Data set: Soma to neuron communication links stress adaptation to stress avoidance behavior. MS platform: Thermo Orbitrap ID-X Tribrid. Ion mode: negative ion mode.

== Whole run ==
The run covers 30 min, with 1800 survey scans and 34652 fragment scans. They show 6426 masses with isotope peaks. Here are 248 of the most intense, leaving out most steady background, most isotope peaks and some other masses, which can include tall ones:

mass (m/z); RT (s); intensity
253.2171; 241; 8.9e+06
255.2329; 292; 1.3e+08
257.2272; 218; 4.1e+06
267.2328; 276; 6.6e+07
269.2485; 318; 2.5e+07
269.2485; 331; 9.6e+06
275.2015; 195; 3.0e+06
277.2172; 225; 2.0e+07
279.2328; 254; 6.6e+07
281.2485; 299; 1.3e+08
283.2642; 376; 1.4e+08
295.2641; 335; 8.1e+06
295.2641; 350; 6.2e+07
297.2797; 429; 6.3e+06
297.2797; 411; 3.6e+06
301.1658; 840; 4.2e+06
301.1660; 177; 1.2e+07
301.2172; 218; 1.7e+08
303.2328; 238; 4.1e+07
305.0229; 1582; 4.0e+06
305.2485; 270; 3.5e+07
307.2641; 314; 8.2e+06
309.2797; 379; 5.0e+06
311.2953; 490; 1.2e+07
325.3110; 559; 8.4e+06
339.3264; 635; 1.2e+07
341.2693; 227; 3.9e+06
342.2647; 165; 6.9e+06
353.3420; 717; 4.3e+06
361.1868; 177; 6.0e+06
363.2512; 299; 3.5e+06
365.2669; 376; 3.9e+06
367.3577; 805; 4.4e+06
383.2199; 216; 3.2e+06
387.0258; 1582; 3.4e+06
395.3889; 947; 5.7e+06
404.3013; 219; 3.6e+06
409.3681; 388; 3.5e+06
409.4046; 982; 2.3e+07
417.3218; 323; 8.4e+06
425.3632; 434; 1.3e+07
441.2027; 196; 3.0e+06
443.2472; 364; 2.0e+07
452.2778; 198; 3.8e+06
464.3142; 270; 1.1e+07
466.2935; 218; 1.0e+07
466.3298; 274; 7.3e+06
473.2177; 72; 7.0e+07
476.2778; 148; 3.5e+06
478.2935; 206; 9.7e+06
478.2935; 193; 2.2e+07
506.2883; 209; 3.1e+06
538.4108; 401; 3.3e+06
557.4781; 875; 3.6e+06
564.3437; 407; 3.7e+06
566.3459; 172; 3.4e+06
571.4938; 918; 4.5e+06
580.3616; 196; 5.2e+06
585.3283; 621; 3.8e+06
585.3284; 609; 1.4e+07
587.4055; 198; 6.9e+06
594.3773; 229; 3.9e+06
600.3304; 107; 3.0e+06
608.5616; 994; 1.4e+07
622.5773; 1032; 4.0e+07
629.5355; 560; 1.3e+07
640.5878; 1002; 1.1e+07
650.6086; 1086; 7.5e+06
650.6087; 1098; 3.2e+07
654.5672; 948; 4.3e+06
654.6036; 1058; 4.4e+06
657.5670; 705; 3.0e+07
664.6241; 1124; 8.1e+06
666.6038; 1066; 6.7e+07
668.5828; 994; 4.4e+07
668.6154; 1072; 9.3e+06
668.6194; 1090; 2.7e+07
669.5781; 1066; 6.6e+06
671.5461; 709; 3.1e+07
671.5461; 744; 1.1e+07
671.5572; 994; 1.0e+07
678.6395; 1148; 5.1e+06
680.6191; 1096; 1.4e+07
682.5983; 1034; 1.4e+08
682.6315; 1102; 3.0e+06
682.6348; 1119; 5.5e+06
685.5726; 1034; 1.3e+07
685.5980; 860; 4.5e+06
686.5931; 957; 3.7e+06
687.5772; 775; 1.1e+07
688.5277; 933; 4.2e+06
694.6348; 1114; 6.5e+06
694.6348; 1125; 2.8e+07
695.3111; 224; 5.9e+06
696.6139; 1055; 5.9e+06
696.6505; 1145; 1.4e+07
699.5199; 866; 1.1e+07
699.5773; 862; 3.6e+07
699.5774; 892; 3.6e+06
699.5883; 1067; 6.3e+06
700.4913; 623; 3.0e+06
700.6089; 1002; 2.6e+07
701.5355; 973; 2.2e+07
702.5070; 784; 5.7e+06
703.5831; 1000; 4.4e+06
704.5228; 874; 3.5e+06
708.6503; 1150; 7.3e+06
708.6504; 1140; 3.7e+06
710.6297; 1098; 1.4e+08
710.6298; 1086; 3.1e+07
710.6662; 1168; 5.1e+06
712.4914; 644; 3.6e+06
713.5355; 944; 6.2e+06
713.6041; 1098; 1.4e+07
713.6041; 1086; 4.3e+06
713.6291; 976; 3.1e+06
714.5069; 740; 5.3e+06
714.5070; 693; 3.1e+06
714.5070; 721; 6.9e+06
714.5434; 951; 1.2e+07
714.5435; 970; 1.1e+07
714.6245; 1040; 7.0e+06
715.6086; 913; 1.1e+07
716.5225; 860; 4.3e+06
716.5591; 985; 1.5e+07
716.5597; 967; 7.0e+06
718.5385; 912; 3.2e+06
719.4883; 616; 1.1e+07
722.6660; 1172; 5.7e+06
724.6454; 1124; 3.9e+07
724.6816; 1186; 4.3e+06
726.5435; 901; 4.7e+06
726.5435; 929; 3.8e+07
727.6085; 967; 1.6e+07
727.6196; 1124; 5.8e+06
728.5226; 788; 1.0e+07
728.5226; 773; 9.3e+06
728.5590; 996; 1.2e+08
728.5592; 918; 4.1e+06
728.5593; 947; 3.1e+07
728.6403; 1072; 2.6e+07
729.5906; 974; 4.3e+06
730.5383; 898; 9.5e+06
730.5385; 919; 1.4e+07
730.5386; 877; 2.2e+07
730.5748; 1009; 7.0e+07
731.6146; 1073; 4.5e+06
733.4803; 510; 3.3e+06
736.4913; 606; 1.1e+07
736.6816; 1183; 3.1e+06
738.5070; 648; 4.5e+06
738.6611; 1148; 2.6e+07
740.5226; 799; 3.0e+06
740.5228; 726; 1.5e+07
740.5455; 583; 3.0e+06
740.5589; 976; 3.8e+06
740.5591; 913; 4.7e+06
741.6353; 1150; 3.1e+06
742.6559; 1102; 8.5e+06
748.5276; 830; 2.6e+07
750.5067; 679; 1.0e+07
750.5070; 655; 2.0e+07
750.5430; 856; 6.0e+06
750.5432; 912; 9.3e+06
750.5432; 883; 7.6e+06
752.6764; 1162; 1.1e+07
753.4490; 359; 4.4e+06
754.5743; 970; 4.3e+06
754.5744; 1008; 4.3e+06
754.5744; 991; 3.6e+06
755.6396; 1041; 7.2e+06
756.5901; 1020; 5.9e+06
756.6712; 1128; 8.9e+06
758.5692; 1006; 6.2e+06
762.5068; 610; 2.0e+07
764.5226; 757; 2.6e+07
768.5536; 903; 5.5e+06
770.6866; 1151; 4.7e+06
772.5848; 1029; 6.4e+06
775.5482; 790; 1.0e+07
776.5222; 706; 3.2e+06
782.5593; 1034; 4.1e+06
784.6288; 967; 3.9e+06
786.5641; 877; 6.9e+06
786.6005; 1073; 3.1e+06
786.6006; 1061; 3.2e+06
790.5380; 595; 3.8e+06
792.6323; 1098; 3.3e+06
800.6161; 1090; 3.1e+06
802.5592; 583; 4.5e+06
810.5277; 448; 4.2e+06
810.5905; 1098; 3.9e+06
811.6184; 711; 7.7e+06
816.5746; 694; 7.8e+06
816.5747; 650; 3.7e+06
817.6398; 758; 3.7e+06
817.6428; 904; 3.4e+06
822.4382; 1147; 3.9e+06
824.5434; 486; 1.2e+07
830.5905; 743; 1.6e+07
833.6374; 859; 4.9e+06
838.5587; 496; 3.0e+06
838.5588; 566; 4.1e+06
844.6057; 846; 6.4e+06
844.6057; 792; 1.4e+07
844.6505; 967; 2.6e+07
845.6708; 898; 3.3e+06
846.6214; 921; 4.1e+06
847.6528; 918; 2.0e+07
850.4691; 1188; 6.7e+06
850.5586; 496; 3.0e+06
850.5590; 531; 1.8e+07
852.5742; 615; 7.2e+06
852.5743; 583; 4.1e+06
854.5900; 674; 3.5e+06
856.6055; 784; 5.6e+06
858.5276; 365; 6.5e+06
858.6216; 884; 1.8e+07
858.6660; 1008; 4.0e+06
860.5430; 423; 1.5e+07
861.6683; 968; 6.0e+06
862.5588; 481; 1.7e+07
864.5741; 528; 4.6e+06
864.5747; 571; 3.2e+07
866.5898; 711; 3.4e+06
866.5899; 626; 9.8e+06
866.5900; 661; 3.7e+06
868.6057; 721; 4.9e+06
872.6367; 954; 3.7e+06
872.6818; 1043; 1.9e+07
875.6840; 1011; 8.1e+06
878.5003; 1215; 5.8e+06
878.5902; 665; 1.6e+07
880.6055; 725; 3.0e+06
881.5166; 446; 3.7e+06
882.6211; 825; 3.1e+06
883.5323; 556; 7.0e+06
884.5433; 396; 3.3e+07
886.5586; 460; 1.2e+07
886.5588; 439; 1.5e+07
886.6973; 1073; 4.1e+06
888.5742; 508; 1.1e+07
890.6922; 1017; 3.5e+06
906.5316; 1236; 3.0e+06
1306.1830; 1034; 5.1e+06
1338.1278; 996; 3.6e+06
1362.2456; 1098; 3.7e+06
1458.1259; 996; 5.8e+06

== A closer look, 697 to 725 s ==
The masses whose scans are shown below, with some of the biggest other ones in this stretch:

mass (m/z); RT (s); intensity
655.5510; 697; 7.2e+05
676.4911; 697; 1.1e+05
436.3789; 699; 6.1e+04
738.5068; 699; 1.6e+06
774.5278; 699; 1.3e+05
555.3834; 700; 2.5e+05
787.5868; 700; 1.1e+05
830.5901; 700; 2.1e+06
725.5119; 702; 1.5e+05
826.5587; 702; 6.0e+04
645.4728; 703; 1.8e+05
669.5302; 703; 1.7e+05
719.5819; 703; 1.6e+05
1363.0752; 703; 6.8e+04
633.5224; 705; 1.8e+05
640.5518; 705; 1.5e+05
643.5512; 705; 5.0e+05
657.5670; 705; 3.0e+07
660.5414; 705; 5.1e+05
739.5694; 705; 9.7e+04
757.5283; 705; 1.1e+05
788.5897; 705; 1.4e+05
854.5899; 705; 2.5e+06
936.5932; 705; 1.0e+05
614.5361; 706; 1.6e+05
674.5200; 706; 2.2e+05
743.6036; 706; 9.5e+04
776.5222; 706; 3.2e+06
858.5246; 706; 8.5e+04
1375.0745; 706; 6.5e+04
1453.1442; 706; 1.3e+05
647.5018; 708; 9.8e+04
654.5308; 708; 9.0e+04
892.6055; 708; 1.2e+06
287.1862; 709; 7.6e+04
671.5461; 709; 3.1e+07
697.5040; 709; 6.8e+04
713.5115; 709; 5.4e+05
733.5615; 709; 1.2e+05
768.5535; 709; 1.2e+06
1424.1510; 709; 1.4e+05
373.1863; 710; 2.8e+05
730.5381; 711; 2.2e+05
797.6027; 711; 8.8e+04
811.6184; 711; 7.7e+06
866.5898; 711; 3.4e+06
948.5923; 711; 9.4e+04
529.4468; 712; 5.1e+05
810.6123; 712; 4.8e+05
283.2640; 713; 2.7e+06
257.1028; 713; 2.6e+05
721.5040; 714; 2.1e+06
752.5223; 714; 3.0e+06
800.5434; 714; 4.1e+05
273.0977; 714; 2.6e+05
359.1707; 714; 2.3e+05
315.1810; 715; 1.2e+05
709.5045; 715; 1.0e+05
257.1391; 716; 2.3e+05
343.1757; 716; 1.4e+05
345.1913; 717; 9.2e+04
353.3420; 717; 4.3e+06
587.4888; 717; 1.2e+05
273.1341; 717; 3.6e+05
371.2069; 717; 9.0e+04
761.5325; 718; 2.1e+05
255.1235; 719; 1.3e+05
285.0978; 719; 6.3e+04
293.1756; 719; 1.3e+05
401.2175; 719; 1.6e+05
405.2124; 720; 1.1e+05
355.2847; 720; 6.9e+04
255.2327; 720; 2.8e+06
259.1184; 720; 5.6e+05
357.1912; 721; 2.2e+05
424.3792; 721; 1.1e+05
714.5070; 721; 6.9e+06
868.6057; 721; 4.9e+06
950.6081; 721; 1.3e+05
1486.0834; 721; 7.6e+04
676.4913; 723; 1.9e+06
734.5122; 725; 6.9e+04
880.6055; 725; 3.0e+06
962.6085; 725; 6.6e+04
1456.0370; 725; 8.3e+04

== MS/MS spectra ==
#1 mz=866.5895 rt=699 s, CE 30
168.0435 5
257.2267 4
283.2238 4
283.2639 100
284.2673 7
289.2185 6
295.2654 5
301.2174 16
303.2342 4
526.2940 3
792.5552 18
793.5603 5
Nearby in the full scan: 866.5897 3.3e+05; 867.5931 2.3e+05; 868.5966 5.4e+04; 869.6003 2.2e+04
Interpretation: The fragments point to phosphatidylcholine: PC 18:0_20:5, C46H82NO8P, [M+CH3COO]-.
Fragment ions: m/z 168.0435 C4H11NO4P- | m/z 283.2639 C18H35O2- | m/z 301.2174 C20H29O2- | m/z 792.5552 C45H79NO8P- loss of C3H6O2

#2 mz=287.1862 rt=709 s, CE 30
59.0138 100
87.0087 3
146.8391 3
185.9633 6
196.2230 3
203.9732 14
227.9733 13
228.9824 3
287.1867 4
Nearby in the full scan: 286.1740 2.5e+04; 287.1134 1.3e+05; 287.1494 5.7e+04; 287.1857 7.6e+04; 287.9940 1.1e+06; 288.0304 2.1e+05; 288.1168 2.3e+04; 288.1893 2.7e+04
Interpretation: The ion is C15H27O5-. This ion alone may not settle the call.
Fragment ions: m/z 59.0138 C2H3O2- | m/z 287.1867 C15H27O5- precursor

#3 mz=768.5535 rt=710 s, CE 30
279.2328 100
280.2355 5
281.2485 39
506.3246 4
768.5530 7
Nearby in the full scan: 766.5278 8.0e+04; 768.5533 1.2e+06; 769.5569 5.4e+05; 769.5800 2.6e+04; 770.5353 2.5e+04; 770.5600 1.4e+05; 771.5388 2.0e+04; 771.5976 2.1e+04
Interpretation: Likely formula C43H80NO8P ([M-H]-, ion C43H79NO8P-).
Fragment ions: m/z 279.2328 C18H31O2- | m/z 281.2485 C18H33O2- | m/z 506.3246 C25H49NO7P- | m/z 768.5530 C43H79NO8P- precursor
Possible structures for C43H80NO8P [M-H]- (probability): PE-NMe2(18:2(9Z,12Z)/18:1(9Z)), CCCCCC=CCC=CCCCCCCCC(=O)OCC(COP(=O)(O)OCCN(C)C)OC(=O)CCCCCCCC=CCCCCCCCC (14%) | PE-NMe2(18:1(9Z)/18:2(9Z,12Z)), CCCCCC=CCC=CCCCCCCCC(=O)OC(COC(=O)CCCCCCCC=CCCCCCCCC)COP(=O)(O)OCCN(C)C (3%) | other (83%)

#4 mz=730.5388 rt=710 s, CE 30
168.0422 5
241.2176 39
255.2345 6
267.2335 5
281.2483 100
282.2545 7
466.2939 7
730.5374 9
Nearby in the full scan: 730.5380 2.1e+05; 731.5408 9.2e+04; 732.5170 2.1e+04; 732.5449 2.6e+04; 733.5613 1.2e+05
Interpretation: Likely formula C40H78NO8P ([M-H]-, ion C40H77NO8P-).
Fragment ions: m/z 168.0422 C4H11NO4P- | m/z 241.2176 C15H29O2- | m/z 267.2335 C17H31O2- | m/z 281.2483 C18H33O2- | m/z 466.2939 C22H45NO7P- | m/z 730.5374 C40H77NO8P- precursor
Possible structures for C40H78NO8P [M-H]- (probability): PE-NMe2(18:1(11Z)/15:0), CCCCCCC=CCCCCCCCCCC(=O)OCC(COP(=O)(O)OCCN(C)C)OC(=O)CCCCCCCCCCCCCC (23%) | PE-NMe2(15:0/18:1(11Z)), CCCCCCC=CCCCCCCCCCC(=O)OC(COC(=O)CCCCCCCCCCCCCC)COP(=O)(O)OCCN(C)C (19%) | other (58%)

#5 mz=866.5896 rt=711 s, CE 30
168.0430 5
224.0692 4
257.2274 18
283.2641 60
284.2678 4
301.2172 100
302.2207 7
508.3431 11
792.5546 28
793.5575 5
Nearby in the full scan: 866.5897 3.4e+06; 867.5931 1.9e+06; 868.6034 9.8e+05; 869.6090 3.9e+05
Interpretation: Fragments are those of a phosphatidylcholine. Mass fits PC 18:0_20:5, C46H82NO8P, as [M+CH3COO]-.
Fragment ions: m/z 168.0430 C4H11NO4P- | m/z 224.0692 C7H15NO5P- | m/z 257.2274 C19H29- | m/z 283.2641 C18H35O2- | m/z 301.2172 C20H29O2- | m/z 792.5546 C45H79NO8P- loss of C3H6O2

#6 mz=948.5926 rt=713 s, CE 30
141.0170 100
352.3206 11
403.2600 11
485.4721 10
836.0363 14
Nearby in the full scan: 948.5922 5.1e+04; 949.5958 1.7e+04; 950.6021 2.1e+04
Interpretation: Best ion formula, uncertain: C50H88NNaO12P-. This ion alone may not settle the call.
Fragment ions: m/z 141.0170 C4H6NaO4- | m/z 403.2600 C19H41NaO5P- | m/z 485.4721 C34H61O-

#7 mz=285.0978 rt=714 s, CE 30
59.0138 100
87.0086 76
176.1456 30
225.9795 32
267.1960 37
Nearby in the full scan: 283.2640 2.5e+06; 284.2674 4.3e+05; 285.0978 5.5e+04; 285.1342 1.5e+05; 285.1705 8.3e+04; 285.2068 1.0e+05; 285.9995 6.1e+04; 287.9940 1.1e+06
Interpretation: The ion is C13H17O7-.
Fragment ions: m/z 59.0138 C2H3O2- | m/z 87.0086 C3H3O3- loss of C10H14O4

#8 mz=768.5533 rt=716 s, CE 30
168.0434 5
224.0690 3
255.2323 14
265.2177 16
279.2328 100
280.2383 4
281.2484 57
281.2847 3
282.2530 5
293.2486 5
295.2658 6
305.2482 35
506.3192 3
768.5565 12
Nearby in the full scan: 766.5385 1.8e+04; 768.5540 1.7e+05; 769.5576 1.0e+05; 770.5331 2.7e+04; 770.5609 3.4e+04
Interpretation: Likely formula C43H80NO8P ([M-H]-, ion C43H79NO8P-).
Fragment ions: m/z 168.0434 C4H11NO4P- | m/z 255.2323 C16H31O2- | m/z 265.2177 C17H29O2- | m/z 279.2328 C18H31O2- | m/z 281.2484 C18H33O2- | m/z 293.2486 C19H33O2- | m/z 305.2482 C20H33O2- | m/z 768.5565 C43H79NO8P- precursor
Possible structures for C43H80NO8P [M-H]- (probability): PE-NMe2(18:2(9Z,12Z)/18:1(9Z)), CCCCCC=CCC=CCCCCCCCC(=O)OCC(COP(=O)(O)OCCN(C)C)OC(=O)CCCCCCCC=CCCCCCCCC (14%) | PE-NMe2(18:1(9Z)/18:2(9Z,12Z)), CCCCCC=CCC=CCCCCCCCC(=O)OC(COC(=O)CCCCCCCC=CCCCCCCCC)COP(=O)(O)OCCN(C)C (3%) | other (83%)

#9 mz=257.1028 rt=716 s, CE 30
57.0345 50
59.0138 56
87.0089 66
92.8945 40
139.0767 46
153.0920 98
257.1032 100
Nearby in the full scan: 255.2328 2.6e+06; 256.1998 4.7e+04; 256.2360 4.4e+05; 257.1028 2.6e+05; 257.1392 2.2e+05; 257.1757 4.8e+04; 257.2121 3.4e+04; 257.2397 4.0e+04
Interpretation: The ion is C12H17O6-.
Fragment ions: m/z 57.0345 C3H5O- | m/z 59.0138 C2H3O2- loss of C10H14O4 | m/z 87.0089 C3H3O3- loss of C9H14O3 | m/z 139.0767 C8H11O2- loss of C4H6O4 | m/z 153.0920 C9H13O2- loss of C3H4O4 | m/z 257.1032 C12H17O6- precursor

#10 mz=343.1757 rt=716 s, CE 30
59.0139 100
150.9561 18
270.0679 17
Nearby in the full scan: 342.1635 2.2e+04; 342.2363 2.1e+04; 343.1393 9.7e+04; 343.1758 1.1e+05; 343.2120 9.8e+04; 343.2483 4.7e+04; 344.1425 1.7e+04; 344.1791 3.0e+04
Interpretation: The ion is C17H27O7-.
Fragment ions: m/z 59.0139 C2H3O2-

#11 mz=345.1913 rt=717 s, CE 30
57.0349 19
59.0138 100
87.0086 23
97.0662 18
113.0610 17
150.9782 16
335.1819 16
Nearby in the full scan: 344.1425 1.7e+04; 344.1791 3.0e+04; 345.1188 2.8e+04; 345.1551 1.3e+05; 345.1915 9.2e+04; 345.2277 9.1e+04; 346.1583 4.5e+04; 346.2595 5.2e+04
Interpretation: The ion is C17H29O7-.
Fragment ions: m/z 57.0349 C3H5O- | m/z 59.0138 C2H3O2- | m/z 87.0086 C3H3O3- | m/z 97.0662 C6H9O- | m/z 113.0610 C6H9O2-

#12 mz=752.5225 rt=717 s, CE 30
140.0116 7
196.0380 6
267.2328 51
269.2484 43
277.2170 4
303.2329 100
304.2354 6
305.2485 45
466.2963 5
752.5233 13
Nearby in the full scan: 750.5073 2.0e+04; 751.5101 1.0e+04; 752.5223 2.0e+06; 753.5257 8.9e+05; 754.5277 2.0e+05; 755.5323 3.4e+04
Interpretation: Level 3: PE 37:4 | C42H76NO8P | [M-H]-. Sum composition; the individual chains are not resolved.
Fragment ions: m/z 140.0116 C2H7NO4P- | m/z 196.0380 C5H11NO5P- | m/z 267.2328 C17H31O2- | m/z 269.2484 C17H33O2- | m/z 277.2170 C18H29O2- | m/z 303.2329 C20H31O2- | m/z 305.2485 C20H33O2- | m/z 752.5233 C42H75NO8P- precursor

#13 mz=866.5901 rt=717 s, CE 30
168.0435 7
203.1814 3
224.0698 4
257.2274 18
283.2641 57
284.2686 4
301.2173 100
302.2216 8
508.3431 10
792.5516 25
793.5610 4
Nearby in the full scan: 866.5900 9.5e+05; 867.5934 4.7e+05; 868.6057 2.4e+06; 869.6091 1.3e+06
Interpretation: PC 18:0_20:5, C46H82NO8P, [M+CH3COO]-; phosphatidylcholine by its class-specific fragments. Chain lengths come from the fragments; sn-positions and double-bond positions are open.
Fragment ions: m/z 168.0435 C4H11NO4P- | m/z 224.0698 C7H15NO5P- | m/z 257.2274 C19H29- | m/z 283.2641 C18H35O2- | m/z 301.2173 C20H29O2-

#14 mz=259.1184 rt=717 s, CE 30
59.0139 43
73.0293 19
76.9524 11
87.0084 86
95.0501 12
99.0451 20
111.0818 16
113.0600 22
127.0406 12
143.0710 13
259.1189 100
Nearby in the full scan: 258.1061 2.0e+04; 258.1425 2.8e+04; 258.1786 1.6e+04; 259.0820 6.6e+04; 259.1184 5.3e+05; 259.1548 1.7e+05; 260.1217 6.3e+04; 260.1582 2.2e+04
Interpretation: The ion is C12H19O6-.
Fragment ions: m/z 59.0139 C2H3O2- | m/z 73.0293 C3H5O2- loss of C9H14O4 | m/z 87.0084 C3H3O3- loss of C9H16O3 | m/z 95.0501 C6H7O- loss of C6H12O5 | m/z 99.0451 C5H7O2- loss of C7H12O4 | m/z 111.0818 C7H11O- loss of C5H8O5 | m/z 113.0600 C6H9O2- loss of C6H10O4 | m/z 127.0406 C6H7O3- loss of C6H12O3 | m/z 143.0710 C7H11O3- loss of C5H8O3 | m/z 259.1189 C12H19O6- precursor

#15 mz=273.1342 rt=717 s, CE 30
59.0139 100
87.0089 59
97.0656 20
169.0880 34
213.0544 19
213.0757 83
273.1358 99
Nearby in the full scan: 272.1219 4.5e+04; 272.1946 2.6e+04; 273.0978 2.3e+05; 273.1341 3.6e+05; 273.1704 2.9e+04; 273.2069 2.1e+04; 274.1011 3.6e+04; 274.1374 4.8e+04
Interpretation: The ion is C13H21O6-.
Fragment ions: m/z 59.0139 C2H3O2- | m/z 87.0089 C3H3O3- loss of C10H18O3 | m/z 97.0656 C6H9O- loss of C7H12O5 | m/z 273.1358 C13H21O6- precursor

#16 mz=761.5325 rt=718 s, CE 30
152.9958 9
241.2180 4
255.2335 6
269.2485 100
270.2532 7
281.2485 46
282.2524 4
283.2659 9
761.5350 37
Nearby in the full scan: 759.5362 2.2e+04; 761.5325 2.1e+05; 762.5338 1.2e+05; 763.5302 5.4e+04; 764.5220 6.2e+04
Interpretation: Level 3: PG 17:0_18:1 | C41H79O10P | [M-H]-. Double-bond positions are not determined.
Fragment ions: m/z 152.9958 C3H6O5P- | m/z 241.2180 C15H29O2- | m/z 255.2335 C16H31O2- | m/z 269.2485 C17H33O2- | m/z 281.2485 C18H33O2- | m/z 761.5350 C41H78O10P- precursor

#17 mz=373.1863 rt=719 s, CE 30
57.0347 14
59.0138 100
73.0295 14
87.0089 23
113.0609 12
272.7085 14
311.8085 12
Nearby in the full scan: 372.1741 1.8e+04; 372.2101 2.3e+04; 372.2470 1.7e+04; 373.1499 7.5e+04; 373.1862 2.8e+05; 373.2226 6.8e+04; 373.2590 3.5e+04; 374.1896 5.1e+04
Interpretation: The ion is C18H29O8-.
Fragment ions: m/z 57.0347 C3H5O- | m/z 59.0138 C2H3O2- | m/z 73.0295 C3H5O2- | m/z 87.0089 C3H3O3- | m/z 113.0609 C6H9O2-

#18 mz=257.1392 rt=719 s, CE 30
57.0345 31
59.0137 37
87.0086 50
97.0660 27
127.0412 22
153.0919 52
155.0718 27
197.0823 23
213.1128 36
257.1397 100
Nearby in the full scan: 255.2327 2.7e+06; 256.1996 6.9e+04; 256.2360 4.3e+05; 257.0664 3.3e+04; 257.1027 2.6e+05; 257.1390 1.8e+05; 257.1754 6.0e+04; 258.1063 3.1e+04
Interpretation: The ion is C13H21O5-.
Fragment ions: m/z 57.0345 C3H5O- | m/z 59.0137 C2H3O2- loss of C11H18O3 | m/z 87.0086 C3H3O3- loss of C10H18O2 | m/z 97.0660 C6H9O- loss of C7H12O4 | m/z 153.0919 C9H13O2- loss of C4H8O3 | m/z 155.0718 C8H11O3- loss of C5H10O2 | m/z 197.0823 C10H13O4- loss of C3H8O | m/z 213.1128 C11H17O4- loss of C2H4O | m/z 257.1397 C13H21O5- precursor

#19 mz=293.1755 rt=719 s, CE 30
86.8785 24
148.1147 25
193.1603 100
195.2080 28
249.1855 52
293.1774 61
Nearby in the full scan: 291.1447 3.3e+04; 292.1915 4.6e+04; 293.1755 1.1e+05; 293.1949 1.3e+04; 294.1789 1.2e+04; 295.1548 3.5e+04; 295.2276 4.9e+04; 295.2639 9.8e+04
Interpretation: The ion is C17H25O4-.
Fragment ions: m/z 193.1603 C13H21O- loss of C4H4O3 | m/z 249.1855 C16H25O2- loss of CO2 | m/z 293.1774 C17H25O4- precursor

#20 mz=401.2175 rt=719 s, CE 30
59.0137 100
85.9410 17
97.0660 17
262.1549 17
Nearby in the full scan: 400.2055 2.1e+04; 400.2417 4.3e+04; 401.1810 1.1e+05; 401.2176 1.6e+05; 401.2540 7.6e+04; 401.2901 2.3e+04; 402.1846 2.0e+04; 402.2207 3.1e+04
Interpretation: The ion is C20H33O8-.
Fragment ions: m/z 59.0137 C2H3O2- | m/z 97.0660 C6H9O-

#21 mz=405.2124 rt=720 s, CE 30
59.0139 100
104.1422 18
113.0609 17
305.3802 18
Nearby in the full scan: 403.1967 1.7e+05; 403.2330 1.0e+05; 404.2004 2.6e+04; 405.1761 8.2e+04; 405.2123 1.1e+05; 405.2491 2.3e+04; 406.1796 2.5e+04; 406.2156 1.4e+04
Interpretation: The ion is C19H33O9-.
Fragment ions: m/z 59.0139 C2H3O2- | m/z 113.0609 C6H9O2-

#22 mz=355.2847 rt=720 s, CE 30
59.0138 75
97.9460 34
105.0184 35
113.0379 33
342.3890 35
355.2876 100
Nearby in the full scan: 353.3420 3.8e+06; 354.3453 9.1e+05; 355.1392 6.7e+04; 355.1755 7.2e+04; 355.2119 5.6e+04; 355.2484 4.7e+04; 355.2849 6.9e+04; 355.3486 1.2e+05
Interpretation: The ion is C21H39O4-.
Fragment ions: m/z 59.0138 C2H3O2- | m/z 105.0184 C3H5O4- | m/z 355.2876 C21H39O4- precursor

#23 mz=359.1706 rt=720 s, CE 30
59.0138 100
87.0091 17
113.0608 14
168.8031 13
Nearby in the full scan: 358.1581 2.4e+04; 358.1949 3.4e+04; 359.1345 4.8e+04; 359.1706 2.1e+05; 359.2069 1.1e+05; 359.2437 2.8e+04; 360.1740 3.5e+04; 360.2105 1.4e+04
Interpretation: The ion is C17H27O8-.
Fragment ions: m/z 59.0138 C2H3O2- | m/z 87.0091 C3H3O3- | m/z 113.0608 C6H9O2-

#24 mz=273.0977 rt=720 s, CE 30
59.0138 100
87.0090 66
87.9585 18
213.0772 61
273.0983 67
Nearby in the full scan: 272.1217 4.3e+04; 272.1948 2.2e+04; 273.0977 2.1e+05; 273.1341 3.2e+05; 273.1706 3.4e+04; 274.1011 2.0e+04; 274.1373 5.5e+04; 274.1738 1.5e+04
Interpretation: The ion is C12H17O7-.
Fragment ions: m/z 59.0138 C2H3O2- | m/z 87.0090 C3H3O3- loss of C9H14O4 | m/z 213.0772 C10H13O5- loss of C2H4O2 | m/z 273.0983 C12H17O7- precursor

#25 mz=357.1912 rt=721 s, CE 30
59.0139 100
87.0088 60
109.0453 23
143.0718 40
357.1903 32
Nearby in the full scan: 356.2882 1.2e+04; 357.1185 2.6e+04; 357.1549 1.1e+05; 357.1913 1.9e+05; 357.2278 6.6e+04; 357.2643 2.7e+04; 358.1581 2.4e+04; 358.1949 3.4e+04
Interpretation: The ion is C18H29O7-.
Fragment ions: m/z 59.0139 C2H3O2- | m/z 87.0088 C3H3O3- | m/z 143.0718 C7H11O3- | m/z 357.1903 C18H29O7- precursor

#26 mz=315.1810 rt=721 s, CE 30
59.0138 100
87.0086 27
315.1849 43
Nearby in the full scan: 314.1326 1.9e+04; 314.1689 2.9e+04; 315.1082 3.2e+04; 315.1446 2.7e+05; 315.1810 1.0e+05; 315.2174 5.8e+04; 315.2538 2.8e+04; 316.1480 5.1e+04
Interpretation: The ion is C16H27O6-.
Fragment ions: m/z 59.0138 C2H3O2- | m/z 87.0086 C3H3O3- | m/z 315.1849 C16H27O6- precursor

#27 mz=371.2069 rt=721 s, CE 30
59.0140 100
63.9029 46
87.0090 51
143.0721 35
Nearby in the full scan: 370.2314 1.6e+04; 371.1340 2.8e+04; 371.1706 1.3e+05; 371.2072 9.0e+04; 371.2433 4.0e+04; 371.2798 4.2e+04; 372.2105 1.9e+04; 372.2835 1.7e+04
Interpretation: The ion is C19H31O7-.
Fragment ions: m/z 59.0140 C2H3O2- | m/z 87.0090 C3H3O3- | m/z 143.0721 C7H11O3-

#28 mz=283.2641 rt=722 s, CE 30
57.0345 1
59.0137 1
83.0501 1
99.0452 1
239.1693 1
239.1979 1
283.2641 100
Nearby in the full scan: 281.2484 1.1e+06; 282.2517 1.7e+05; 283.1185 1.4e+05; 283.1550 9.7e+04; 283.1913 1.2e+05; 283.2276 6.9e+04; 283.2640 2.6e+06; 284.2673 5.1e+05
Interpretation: The ion is C18H35O2-. Possibly formed in the source.
Fragment ions: m/z 57.0345 C3H5O- | m/z 59.0137 C2H3O2- | m/z 83.0501 C5H7O- | m/z 99.0452 C5H7O2- loss of C13H28 | m/z 283.2641 C18H35O2- precursor

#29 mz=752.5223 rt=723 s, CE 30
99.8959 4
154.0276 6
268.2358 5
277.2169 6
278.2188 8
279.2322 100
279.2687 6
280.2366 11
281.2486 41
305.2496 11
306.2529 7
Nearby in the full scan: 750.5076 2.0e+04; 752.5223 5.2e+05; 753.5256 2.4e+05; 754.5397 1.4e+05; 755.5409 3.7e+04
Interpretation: Likely formula C42H76NO8P ([M-H]-, ion C42H75NO8P-). Likely class: Glycerophospholipids.
Fragment ions: m/z 154.0276 C3H9NO4P- | m/z 277.2169 C18H29O2- | m/z 279.2322 C18H31O2- | m/z 279.2687 C19H35O- | m/z 281.2486 C18H33O2-
Possible structures for C42H76NO8P [M-H]- (probability): CCCCCC=CCC=CCCCCCCCC(=O)OCC(COP(=O)(O)OCCNC)OC(=O)CCCCCCCC=CCC=CCCCCC (26%) | other (74%)

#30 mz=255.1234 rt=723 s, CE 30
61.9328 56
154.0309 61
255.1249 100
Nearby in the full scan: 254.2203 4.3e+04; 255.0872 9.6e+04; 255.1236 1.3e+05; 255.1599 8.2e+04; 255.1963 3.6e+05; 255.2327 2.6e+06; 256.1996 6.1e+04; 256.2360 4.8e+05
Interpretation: Best ion formula, uncertain: C13H19O5-. A better scan would help confirm this. The spectrum may be mixed.

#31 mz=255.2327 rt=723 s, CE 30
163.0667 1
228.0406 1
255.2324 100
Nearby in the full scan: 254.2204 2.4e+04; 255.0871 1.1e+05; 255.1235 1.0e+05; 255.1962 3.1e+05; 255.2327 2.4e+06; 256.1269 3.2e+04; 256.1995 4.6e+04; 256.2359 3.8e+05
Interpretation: Best ion formula, uncertain: C16H31O2-. A better scan would help confirm this.

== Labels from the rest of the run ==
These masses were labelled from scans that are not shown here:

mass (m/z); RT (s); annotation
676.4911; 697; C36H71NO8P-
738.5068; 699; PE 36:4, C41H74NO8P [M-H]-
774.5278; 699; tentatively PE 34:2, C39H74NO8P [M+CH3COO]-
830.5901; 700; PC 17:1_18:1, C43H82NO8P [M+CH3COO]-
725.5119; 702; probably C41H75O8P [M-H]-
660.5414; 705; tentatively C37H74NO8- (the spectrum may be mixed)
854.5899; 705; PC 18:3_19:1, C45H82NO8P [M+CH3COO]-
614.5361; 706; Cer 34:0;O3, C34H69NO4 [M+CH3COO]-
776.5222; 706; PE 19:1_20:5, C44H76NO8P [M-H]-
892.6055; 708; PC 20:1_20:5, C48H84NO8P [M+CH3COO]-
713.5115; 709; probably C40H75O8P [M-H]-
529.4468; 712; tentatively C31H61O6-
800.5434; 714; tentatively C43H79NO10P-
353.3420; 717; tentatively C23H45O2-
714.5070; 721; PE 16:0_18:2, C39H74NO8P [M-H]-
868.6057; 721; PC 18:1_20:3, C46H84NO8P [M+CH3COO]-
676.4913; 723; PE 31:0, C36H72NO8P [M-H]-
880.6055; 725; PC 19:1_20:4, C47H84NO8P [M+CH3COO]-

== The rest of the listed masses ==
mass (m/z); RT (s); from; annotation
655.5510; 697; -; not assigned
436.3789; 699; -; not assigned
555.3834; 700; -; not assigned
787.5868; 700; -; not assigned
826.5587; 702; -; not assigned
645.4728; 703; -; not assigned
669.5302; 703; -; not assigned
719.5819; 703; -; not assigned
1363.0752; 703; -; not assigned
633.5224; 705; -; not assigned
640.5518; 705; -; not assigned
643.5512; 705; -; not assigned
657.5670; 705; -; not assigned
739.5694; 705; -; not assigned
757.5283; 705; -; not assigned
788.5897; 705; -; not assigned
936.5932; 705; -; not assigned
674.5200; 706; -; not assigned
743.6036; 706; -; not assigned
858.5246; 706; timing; probably [M-H+CH3COONa]- of the molecule that gives 776.5222 (PE 19:1_20:5)
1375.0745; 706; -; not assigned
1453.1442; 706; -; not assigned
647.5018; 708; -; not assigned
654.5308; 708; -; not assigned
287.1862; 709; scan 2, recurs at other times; probably C15H27O5- (perhaps background, or a peak's tail)
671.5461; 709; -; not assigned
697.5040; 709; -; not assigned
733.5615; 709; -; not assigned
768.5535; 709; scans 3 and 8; probably C43H80NO8P [M-H]-
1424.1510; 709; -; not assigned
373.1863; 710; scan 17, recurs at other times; C18H29O8- (perhaps background, or a peak's tail)
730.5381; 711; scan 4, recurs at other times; probably C40H78NO8P [M-H]- (perhaps background, or a peak's tail)
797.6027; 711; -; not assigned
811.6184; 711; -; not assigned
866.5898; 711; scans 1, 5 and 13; PC 18:0_20:5, C46H82NO8P [M+CH3COO]-
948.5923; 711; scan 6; tentatively C50H88NNaO12P-
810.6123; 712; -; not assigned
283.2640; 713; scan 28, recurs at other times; C18H35O2- (perhaps background, or a peak's tail)
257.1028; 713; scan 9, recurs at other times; C12H17O6- (perhaps background, or a peak's tail)
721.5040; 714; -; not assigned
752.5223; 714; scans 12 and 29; PE 37:4, C42H76NO8P [M-H]-
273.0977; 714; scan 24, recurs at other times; C12H17O7- (perhaps background, or a peak's tail)
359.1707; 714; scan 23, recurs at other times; C17H27O8- (perhaps background, or a peak's tail)
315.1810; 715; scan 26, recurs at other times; C16H27O6- (perhaps background, or a peak's tail)
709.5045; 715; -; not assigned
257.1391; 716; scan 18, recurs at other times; C13H21O5- (perhaps background, or a peak's tail)
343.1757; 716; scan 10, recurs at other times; C17H27O7- (perhaps background, or a peak's tail)
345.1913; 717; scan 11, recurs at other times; C17H29O7- (perhaps background, or a peak's tail)
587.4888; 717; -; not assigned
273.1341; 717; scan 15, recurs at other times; C13H21O6- (perhaps background, or a peak's tail)
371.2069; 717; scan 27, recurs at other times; C19H31O7- (perhaps background, or a peak's tail)
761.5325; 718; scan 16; PG 17:0_18:1 or its isomer BMP, C41H79O10P [M-H]-
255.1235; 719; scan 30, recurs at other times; tentatively C13H19O5- (the spectrum may be mixed) (perhaps background, or a peak's tail)
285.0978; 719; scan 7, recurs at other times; C13H17O7- (perhaps background, or a peak's tail)
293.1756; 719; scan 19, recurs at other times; C17H25O4- (perhaps background, or a peak's tail)
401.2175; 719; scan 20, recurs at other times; C20H33O8- (perhaps background, or a peak's tail)
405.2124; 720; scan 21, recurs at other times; C19H33O9- (perhaps background, or a peak's tail)
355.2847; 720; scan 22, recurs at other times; C21H39O4- (perhaps background, or a peak's tail)
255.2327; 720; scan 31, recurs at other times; tentatively C16H31O2- (perhaps background, or a peak's tail)
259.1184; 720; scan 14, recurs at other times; C12H19O6- (perhaps background, or a peak's tail)
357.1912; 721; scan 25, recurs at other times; C18H29O7- (perhaps background, or a peak's tail)
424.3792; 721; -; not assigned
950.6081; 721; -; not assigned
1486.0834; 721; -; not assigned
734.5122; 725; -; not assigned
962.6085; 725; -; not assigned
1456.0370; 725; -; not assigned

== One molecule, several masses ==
- At 706 s, 2 masses probably come from one molecule, PE 19:1_20:5 (C44H76NO8P): 776.5222 [M-H]- and 858.5246 [M-H+CH3COONa]-.